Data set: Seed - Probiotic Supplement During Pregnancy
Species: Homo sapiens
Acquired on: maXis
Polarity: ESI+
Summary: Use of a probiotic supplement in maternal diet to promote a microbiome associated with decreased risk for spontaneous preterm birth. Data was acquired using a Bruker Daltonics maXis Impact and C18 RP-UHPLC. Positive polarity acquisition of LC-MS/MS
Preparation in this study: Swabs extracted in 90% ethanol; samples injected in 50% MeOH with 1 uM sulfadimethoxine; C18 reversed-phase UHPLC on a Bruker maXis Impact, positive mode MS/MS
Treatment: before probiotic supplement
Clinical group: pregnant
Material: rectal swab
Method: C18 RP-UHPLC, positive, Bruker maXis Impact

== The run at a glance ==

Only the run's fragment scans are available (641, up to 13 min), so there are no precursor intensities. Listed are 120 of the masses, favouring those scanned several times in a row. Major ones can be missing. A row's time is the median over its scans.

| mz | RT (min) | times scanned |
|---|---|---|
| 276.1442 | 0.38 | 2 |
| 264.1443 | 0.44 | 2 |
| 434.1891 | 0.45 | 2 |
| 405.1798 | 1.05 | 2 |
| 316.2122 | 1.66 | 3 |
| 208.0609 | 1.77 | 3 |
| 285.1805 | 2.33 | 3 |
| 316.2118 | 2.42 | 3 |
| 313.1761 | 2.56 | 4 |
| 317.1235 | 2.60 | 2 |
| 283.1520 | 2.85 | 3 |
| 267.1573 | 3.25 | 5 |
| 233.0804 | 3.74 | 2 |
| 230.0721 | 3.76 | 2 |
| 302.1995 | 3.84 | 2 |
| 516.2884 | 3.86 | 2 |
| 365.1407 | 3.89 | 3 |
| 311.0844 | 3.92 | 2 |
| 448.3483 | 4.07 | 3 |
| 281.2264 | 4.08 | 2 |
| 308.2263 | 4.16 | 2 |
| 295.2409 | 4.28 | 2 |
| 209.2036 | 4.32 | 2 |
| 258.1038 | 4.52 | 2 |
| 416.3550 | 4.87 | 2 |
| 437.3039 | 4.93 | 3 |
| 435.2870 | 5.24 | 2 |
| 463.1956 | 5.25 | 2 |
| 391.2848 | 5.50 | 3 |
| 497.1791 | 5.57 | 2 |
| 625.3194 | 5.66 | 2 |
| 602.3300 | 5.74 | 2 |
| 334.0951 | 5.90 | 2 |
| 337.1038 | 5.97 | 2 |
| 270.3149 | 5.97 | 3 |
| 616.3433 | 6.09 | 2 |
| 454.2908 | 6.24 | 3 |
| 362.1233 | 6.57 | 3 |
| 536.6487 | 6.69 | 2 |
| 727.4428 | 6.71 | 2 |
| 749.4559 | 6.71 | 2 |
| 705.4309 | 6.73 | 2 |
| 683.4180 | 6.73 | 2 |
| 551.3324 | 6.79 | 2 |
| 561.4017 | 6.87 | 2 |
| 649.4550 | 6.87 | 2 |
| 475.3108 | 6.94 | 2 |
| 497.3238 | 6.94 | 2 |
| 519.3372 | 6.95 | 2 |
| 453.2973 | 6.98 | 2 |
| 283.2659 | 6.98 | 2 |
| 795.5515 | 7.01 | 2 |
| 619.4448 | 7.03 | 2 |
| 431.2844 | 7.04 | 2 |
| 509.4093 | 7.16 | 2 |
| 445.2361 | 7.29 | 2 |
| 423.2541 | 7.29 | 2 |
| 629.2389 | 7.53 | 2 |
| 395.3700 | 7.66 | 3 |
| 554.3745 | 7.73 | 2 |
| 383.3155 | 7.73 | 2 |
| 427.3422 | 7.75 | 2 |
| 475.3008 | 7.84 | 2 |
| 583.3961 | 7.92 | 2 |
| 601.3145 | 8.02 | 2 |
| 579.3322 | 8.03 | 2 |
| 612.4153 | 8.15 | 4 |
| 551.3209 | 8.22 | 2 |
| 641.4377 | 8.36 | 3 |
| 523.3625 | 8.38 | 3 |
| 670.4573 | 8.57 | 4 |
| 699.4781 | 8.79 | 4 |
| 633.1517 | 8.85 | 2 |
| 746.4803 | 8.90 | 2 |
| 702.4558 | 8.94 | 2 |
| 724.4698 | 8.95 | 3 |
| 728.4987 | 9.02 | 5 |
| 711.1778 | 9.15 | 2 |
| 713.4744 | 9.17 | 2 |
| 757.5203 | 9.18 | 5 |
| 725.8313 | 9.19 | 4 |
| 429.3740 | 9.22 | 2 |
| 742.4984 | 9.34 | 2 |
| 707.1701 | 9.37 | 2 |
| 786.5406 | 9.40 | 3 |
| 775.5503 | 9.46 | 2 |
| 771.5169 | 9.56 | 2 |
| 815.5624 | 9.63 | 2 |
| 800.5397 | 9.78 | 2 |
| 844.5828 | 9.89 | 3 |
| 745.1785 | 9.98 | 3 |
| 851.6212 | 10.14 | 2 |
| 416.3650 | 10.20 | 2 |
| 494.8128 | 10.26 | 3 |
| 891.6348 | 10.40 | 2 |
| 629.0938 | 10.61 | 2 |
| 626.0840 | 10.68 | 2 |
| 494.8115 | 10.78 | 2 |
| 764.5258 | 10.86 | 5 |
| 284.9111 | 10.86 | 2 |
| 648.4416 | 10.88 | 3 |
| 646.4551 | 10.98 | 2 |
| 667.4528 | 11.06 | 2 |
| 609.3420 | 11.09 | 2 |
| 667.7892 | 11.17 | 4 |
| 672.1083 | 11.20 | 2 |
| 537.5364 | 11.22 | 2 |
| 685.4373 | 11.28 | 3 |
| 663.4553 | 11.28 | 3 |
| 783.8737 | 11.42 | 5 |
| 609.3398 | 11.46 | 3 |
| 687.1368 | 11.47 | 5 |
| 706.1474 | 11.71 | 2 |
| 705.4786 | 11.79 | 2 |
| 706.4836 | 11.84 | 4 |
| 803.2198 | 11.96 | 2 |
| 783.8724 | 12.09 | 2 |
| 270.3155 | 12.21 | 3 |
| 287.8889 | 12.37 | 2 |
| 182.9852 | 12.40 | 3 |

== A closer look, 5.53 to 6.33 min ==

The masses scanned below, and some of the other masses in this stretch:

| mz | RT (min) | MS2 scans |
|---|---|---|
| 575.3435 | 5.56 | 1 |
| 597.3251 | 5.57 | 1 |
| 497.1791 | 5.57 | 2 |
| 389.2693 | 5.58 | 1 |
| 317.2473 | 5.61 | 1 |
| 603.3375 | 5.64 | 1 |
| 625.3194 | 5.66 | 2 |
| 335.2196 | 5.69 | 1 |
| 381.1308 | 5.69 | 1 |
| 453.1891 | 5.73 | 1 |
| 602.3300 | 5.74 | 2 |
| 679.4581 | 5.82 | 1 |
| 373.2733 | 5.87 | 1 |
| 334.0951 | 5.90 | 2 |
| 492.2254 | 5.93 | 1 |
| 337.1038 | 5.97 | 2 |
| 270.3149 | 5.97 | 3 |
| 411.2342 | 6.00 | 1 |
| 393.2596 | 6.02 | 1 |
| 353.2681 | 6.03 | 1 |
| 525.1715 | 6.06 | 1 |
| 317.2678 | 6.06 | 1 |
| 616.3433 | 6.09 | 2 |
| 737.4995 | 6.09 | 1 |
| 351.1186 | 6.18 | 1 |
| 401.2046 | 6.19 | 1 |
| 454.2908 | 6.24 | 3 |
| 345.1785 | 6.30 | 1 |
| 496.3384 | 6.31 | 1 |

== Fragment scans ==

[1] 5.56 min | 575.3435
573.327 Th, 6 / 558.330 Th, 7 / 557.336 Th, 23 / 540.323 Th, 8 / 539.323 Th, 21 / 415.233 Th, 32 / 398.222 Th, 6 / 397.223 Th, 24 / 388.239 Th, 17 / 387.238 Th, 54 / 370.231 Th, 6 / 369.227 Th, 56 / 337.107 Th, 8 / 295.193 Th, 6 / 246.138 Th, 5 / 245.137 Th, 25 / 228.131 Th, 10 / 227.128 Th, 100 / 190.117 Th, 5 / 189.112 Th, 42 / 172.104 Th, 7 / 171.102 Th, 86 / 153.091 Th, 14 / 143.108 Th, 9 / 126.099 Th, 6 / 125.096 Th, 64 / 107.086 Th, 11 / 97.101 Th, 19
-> Tentative composition C29H51O11+.
Peaks: m/z 97.101 C7H13+ | m/z 107.086 C8H11+ | m/z 125.096 C8H13O+ | m/z 143.108 C8H15O2+ | m/z 153.091 C9H13O2+ | m/z 171.102 C9H15O3+ | m/z 189.112 C9H17O4+ | m/z 227.128 C12H19O4+ | m/z 295.193 C17H27O4+ | m/z 369.227 C20H33O6+ | m/z 387.238 C20H35O7+ | m/z 397.223 C21H33O7+ | m/z 415.233 C21H35O8+ | m/z 539.323 C29H47O9+ loss of 2 H2O | m/z 557.336 C29H49O10+ loss of H2O

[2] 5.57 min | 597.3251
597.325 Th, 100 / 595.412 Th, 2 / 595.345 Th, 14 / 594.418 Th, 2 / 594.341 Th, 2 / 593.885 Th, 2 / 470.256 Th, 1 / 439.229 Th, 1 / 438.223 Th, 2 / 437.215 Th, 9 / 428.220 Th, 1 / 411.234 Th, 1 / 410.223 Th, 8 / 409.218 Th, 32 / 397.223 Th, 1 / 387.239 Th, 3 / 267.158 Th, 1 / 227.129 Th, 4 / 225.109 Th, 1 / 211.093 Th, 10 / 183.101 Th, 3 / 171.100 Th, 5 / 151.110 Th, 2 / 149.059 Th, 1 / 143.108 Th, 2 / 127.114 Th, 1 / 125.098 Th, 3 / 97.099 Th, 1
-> Tentative composition C29H50NaO11+.
Peaks: m/z 143.108 C8H15O2+ | m/z 149.059 C9H9O2+ | m/z 151.110 C8H16NaO+ | m/z 171.100 C7H16NaO3+ | m/z 183.101 C10H15O3+ | m/z 211.093 C9H16NaO4+ | m/z 227.129 C12H19O4+ | m/z 387.239 C20H35O7+ | m/z 409.218 C20H34NaO7+ | m/z 411.234 C20H36NaO7+ | m/z 437.215 C21H34NaO8+ | m/z 597.325 C29H50NaO11+ (precursor)

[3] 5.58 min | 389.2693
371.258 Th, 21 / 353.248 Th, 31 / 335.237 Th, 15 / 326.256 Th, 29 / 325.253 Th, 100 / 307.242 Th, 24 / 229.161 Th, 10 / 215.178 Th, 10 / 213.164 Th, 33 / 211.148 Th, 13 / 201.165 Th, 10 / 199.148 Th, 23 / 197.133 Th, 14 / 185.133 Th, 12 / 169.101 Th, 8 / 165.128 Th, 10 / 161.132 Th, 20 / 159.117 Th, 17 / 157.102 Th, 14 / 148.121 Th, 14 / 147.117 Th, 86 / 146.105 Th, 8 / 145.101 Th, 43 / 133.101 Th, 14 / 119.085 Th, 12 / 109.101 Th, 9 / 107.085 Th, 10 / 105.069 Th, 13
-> Ion formula C24H37O4+; adduct and structure open. Class: Steroids and steroid derivatives.
Peaks: m/z 105.069 C8H9+ | m/z 107.085 C8H11+ | m/z 109.101 C8H13+ | m/z 119.085 C9H11+ | m/z 133.101 C10H13+ | m/z 145.101 C11H13+ | m/z 147.117 C11H15+ | m/z 157.102 C12H13+ | m/z 159.117 C12H15+ | m/z 161.132 C12H17+ | m/z 165.128 C11H17O+ | m/z 169.101 C13H13+ | m/z 185.133 C14H17+ | m/z 197.133 C15H17+ | m/z 199.148 C15H19+ | m/z 201.165 C15H21+ | m/z 211.148 C16H19+ | m/z 213.164 C16H21+ | m/z 307.242 C23H31+ | m/z 325.253 C23H33O+ loss of CH2O2 + H2O | m/z 335.237 C24H31O+ loss of 3 H2O | m/z 353.248 C24H33O2+ loss of 2 H2O | m/z 371.258 C24H35O3+ loss of H2O

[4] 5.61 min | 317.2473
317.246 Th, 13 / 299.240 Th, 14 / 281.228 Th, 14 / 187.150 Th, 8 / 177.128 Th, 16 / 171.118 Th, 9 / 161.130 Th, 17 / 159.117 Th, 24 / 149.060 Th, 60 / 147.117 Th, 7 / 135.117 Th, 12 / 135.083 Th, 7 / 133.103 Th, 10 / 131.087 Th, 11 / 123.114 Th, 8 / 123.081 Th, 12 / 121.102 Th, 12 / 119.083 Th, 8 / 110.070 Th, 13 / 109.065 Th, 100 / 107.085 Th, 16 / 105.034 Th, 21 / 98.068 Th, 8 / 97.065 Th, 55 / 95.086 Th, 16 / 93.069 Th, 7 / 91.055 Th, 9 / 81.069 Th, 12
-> Likely formula C21H32O2 ([M+H]+, ion C21H33O2+).
Possible structures for C21H32O2 [M+H]+ (probability): 20-hydroxypregn-4-en-3-one, CC(O)C1CCC2C3CCC4=CC(=O)CCC4(C)C3CCC12C 0.34 | Calusterone, CC1CC2=CC(=O)CCC2(C)C2CCC3(C)C(CCC3(C)O)C12 0.08 | C=C1CCC(O)CC1=CC=C1CCCC2(C)C1CCC2C(C)O 0.07 | CC1CC2=CC(=O)CCC2(C)C2CCC3(C)C(O)CCC3C12C 0.07 | Ethyltestosterone, CCC1(O)CCC2C3CCC4=CC(=O)CCC4(C)C3CCC21C 0.04 | not listed 0.40
Peaks: m/z 81.069 C6H9+ | m/z 91.055 C7H7+ | m/z 95.086 C7H11+ | m/z 97.065 C6H9O+ | m/z 105.034 C7H5O+ | m/z 107.085 C8H11+ | m/z 109.065 C7H9O+ | m/z 121.102 C9H13+ | m/z 123.081 C8H11O+ | m/z 135.117 C10H15+ | m/z 147.117 C11H15+ | m/z 149.060 C9H9O2+ | m/z 159.117 C12H15+ | m/z 171.118 C13H15+ | m/z 177.128 C12H17O+ | m/z 281.228 C21H29+ loss of 2 H2O | m/z 317.246 C21H33O2+ (precursor)

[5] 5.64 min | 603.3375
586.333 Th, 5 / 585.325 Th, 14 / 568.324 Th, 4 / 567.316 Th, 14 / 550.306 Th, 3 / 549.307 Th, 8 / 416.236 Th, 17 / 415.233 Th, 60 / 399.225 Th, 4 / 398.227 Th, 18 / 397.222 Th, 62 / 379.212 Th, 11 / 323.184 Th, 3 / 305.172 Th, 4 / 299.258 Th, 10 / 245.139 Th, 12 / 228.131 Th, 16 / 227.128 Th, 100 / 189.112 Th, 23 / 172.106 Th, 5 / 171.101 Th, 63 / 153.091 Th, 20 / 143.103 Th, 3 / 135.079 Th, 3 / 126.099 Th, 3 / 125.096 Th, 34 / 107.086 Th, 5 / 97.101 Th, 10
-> Tentative composition C30H51O12+.
Peaks: m/z 97.101 C7H13+ | m/z 107.086 C8H11+ | m/z 125.096 C8H13O+ | m/z 153.091 C9H13O2+ | m/z 171.101 C9H15O3+ | m/z 189.112 C9H17O4+ | m/z 227.128 C12H19O4+ | m/z 245.139 C12H21O5+ | m/z 299.258 C18H35O3+ | m/z 379.212 C21H31O6+ | m/z 397.222 C21H33O7+ | m/z 415.233 C21H35O8+ | m/z 549.307 C30H45O9+ loss of 3 H2O | m/z 567.316 C30H47O10+ loss of 2 H2O | m/z 585.325 C30H49O11+ loss of H2O

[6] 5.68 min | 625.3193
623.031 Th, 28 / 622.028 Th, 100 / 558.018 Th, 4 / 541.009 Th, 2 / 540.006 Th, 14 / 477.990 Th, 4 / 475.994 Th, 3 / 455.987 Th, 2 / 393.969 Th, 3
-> Ion formula C30H50NaO12+; adduct and structure open. This ion alone may not settle the call. Much of the strong signal is not assigned to this ion.

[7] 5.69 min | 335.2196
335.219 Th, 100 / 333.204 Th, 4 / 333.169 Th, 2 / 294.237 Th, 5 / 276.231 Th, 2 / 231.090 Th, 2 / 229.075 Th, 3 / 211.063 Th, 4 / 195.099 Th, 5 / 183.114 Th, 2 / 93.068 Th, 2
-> Tentative composition C18H32NaO4+.

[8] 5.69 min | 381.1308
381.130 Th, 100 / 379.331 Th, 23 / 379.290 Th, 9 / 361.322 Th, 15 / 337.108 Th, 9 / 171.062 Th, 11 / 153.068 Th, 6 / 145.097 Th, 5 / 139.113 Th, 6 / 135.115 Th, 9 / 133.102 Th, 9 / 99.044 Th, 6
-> Tentative composition C20H22NaO6+. This scan alone may not settle the call.

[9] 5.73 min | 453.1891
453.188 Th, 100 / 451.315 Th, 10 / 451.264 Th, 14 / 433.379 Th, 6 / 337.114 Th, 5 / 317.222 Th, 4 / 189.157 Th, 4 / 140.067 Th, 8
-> Tentative composition C24H30NaO7+. This ion alone may not settle the call.

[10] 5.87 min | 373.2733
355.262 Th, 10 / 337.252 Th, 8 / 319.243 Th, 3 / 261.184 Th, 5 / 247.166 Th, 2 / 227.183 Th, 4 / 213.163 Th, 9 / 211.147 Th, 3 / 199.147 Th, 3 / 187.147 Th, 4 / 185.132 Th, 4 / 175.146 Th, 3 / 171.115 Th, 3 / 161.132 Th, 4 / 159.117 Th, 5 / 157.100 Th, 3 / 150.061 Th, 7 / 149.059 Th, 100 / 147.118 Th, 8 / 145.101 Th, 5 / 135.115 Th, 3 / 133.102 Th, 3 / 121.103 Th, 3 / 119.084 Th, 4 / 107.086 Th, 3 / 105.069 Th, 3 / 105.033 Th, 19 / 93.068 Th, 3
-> Ion formula C24H37O3+; adduct and structure open.
Peaks: m/z 105.033 C7H5O+ | m/z 145.101 C11H13+ | m/z 147.118 C11H15+ | m/z 149.059 C9H9O2+ | m/z 159.117 C12H15+ | m/z 161.132 C12H17+ | m/z 213.163 C16H21+ | m/z 261.184 C17H25O2+ | m/z 337.252 C24H33O+ loss of 2 H2O | m/z 355.262 C24H35O2+ loss of H2O

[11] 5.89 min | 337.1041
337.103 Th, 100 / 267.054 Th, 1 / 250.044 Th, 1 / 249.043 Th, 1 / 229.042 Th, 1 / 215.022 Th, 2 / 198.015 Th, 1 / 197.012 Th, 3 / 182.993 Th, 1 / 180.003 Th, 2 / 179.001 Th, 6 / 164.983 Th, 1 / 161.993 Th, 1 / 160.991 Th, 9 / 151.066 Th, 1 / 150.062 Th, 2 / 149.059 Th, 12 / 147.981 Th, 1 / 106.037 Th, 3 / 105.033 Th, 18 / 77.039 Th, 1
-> Likely Diethylene glycol dibenzoate, O=C(OCCOCCOC(=O)c1ccccc1)c1ccccc1 (C18H18O5, [M+Na]+).
Possible structures for C18H18O5 [M+Na]+ (probability): Diethylene glycol dibenzoate, O=C(OCCOCCOC(=O)c1ccccc1)c1ccccc1 0.86 | not listed 0.14
Peaks: m/z 77.039 C6H5+ phenyl | m/z 105.033 C7H5O+ benzoyl | m/z 149.059 C9H9O2+ (piece *CCOC(=O)c1ccccc1) | m/z 337.103 C18H18NaO5+ (precursor)

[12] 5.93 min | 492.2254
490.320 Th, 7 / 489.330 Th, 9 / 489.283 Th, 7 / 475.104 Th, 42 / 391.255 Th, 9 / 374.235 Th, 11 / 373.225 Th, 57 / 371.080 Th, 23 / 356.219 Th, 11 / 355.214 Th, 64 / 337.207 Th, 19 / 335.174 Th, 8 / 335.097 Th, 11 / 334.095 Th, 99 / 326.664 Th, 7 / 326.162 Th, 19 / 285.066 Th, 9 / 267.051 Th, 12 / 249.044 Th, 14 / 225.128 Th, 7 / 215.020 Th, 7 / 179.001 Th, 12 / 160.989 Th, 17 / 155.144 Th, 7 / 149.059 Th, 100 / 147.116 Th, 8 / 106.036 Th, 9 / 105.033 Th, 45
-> Small ions: 147.116 C11H15+. Formula: undetermined. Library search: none.

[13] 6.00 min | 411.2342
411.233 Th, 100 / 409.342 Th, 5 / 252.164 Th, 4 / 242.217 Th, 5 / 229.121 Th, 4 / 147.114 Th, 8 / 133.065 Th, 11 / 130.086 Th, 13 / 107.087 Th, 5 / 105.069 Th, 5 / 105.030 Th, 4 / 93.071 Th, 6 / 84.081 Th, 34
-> Small ions: 107.087 C8H11+, 93.071 C7H9+, 84.081 C5H10N+. Commonly read as 84.081 (lysine or pipecolate immonium), though other structures fit. Formula: undetermined. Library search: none.

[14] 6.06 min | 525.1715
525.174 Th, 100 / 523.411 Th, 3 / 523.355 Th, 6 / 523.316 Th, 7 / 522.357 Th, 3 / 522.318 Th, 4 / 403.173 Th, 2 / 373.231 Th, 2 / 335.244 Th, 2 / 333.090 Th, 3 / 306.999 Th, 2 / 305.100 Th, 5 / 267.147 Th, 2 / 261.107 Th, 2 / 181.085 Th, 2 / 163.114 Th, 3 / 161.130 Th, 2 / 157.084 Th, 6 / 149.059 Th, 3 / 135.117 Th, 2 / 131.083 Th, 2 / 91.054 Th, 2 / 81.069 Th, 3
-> Tentative composition C26H30NaO10+. This ion alone may not settle the call.

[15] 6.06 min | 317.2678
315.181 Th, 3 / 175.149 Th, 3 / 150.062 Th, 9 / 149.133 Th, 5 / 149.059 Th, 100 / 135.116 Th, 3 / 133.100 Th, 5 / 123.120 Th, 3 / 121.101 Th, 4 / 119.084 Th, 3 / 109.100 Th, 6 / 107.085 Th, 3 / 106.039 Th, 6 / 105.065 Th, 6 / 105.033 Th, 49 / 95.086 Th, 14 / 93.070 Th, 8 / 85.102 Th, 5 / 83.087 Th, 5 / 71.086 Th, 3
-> Likely formula C18H36O4 ([M+H]+, ion C18H37O4+).

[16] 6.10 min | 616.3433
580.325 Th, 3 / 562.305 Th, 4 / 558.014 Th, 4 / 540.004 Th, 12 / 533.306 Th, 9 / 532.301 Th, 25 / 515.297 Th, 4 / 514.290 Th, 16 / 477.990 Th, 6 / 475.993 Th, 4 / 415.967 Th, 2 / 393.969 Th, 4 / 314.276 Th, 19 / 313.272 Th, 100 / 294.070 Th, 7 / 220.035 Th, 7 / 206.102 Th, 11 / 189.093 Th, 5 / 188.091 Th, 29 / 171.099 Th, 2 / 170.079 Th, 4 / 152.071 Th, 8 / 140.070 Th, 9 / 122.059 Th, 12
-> Likely formula C27H54NO12P ([M+H]+, ion C27H55NO12P+). Class: Glycerophospholipids.
Possible structures for C27H54NO12P [M+H]+ (probability): CCCCCCCCCCCCCCCC(=O)OCC(O)COP(=O)(O)OCCNCC1(O)OCC(O)C(O)C1O 0.41 | CCCCCCCCCCCCCCCC(=O)OC(CO)COP(=O)(O)OCCNCC1(O)OCC(O)C(O)C1O 0.13 | not listed 0.46
Peaks: m/z 122.059 C7H8NO+ | m/z 140.070 C7H10NO2+ | m/z 152.071 C8H10NO2+ | m/z 188.091 C8H14NO4+ | m/z 206.102 C8H16NO5+ | m/z 313.272 C19H37O3+

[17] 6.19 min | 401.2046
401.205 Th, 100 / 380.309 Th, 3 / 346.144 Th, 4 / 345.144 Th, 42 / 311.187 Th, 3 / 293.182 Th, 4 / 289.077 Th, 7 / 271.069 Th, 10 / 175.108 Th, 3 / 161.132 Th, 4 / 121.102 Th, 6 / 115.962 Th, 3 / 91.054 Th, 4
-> Small ions: 121.102 C9H13+, 91.054 C7H7+. Formula: undetermined. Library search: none.

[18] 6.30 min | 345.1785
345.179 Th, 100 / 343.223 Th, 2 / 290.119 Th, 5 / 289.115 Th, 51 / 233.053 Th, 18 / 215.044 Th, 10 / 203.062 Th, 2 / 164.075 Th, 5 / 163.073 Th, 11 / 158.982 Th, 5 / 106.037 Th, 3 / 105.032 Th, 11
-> Likely formula C15H31O5P ([M+Na]+, ion C15H31NaO5P+). Class: Organic phosphonic acids and derivatives.
Possible structures for C15H31O5P [M+Na]+ (probability): butyl 3-dibutoxyphosphorylpropanoate, CCCCOC(=O)CCP(=O)(OCCCC)OCCCC 0.46 | butyl 2-dibutoxyphosphorylpropanoate, CCCCOC(=O)C(C)P(=O)(OCCCC)OCCCC 0.07 | not listed 0.47
Peaks: m/z 105.032 C7H5O+ | m/z 158.982 C3H5NaO4P+ | m/z 215.044 C7H13NaO4P+ | m/z 233.053 C7H15NaO5P+ | m/z 345.179 C15H31NaO5P+ (precursor)

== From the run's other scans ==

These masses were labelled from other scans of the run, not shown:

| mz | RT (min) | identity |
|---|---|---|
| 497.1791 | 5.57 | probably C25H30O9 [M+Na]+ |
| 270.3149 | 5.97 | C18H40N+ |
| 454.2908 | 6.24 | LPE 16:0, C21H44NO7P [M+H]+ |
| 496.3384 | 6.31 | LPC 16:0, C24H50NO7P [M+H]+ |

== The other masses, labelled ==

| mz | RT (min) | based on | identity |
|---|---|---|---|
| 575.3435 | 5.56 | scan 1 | tentatively C29H51O11+ |
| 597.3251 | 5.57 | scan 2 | tentatively C29H50NaO11+ |
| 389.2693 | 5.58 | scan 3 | C24H37O4+ |
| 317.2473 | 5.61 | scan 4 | probably C21H32O2 [M+H]+ |
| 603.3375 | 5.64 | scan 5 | tentatively C30H51O12+ |
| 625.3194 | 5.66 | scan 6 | probably C30H50NaO12+ (the spectrum may be mixed) |
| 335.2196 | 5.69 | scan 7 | tentatively C18H32NaO4+ |
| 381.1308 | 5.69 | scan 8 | tentatively C20H22NaO6+ |
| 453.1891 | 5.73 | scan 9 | tentatively C24H30NaO7+ |
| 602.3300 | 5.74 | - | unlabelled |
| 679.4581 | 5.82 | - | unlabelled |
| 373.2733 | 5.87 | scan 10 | C24H37O3+ |
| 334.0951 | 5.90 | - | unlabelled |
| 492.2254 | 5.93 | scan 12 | unlabelled |
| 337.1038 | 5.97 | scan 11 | likely Diethylene glycol dibenzoate, C18H18O5 [M+Na]+, usually a lab contaminant |
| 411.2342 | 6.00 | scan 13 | unlabelled |
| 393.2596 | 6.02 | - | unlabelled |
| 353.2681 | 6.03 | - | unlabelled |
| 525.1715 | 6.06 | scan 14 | tentatively C26H30NaO10+ |
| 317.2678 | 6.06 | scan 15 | probably C18H36O4 [M+H]+ |
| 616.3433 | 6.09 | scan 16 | probably C27H54NO12P [M+H]+ |
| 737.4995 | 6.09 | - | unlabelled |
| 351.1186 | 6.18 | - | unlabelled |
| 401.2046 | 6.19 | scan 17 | unlabelled |
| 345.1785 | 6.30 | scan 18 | probably C15H31O5P [M+Na]+ |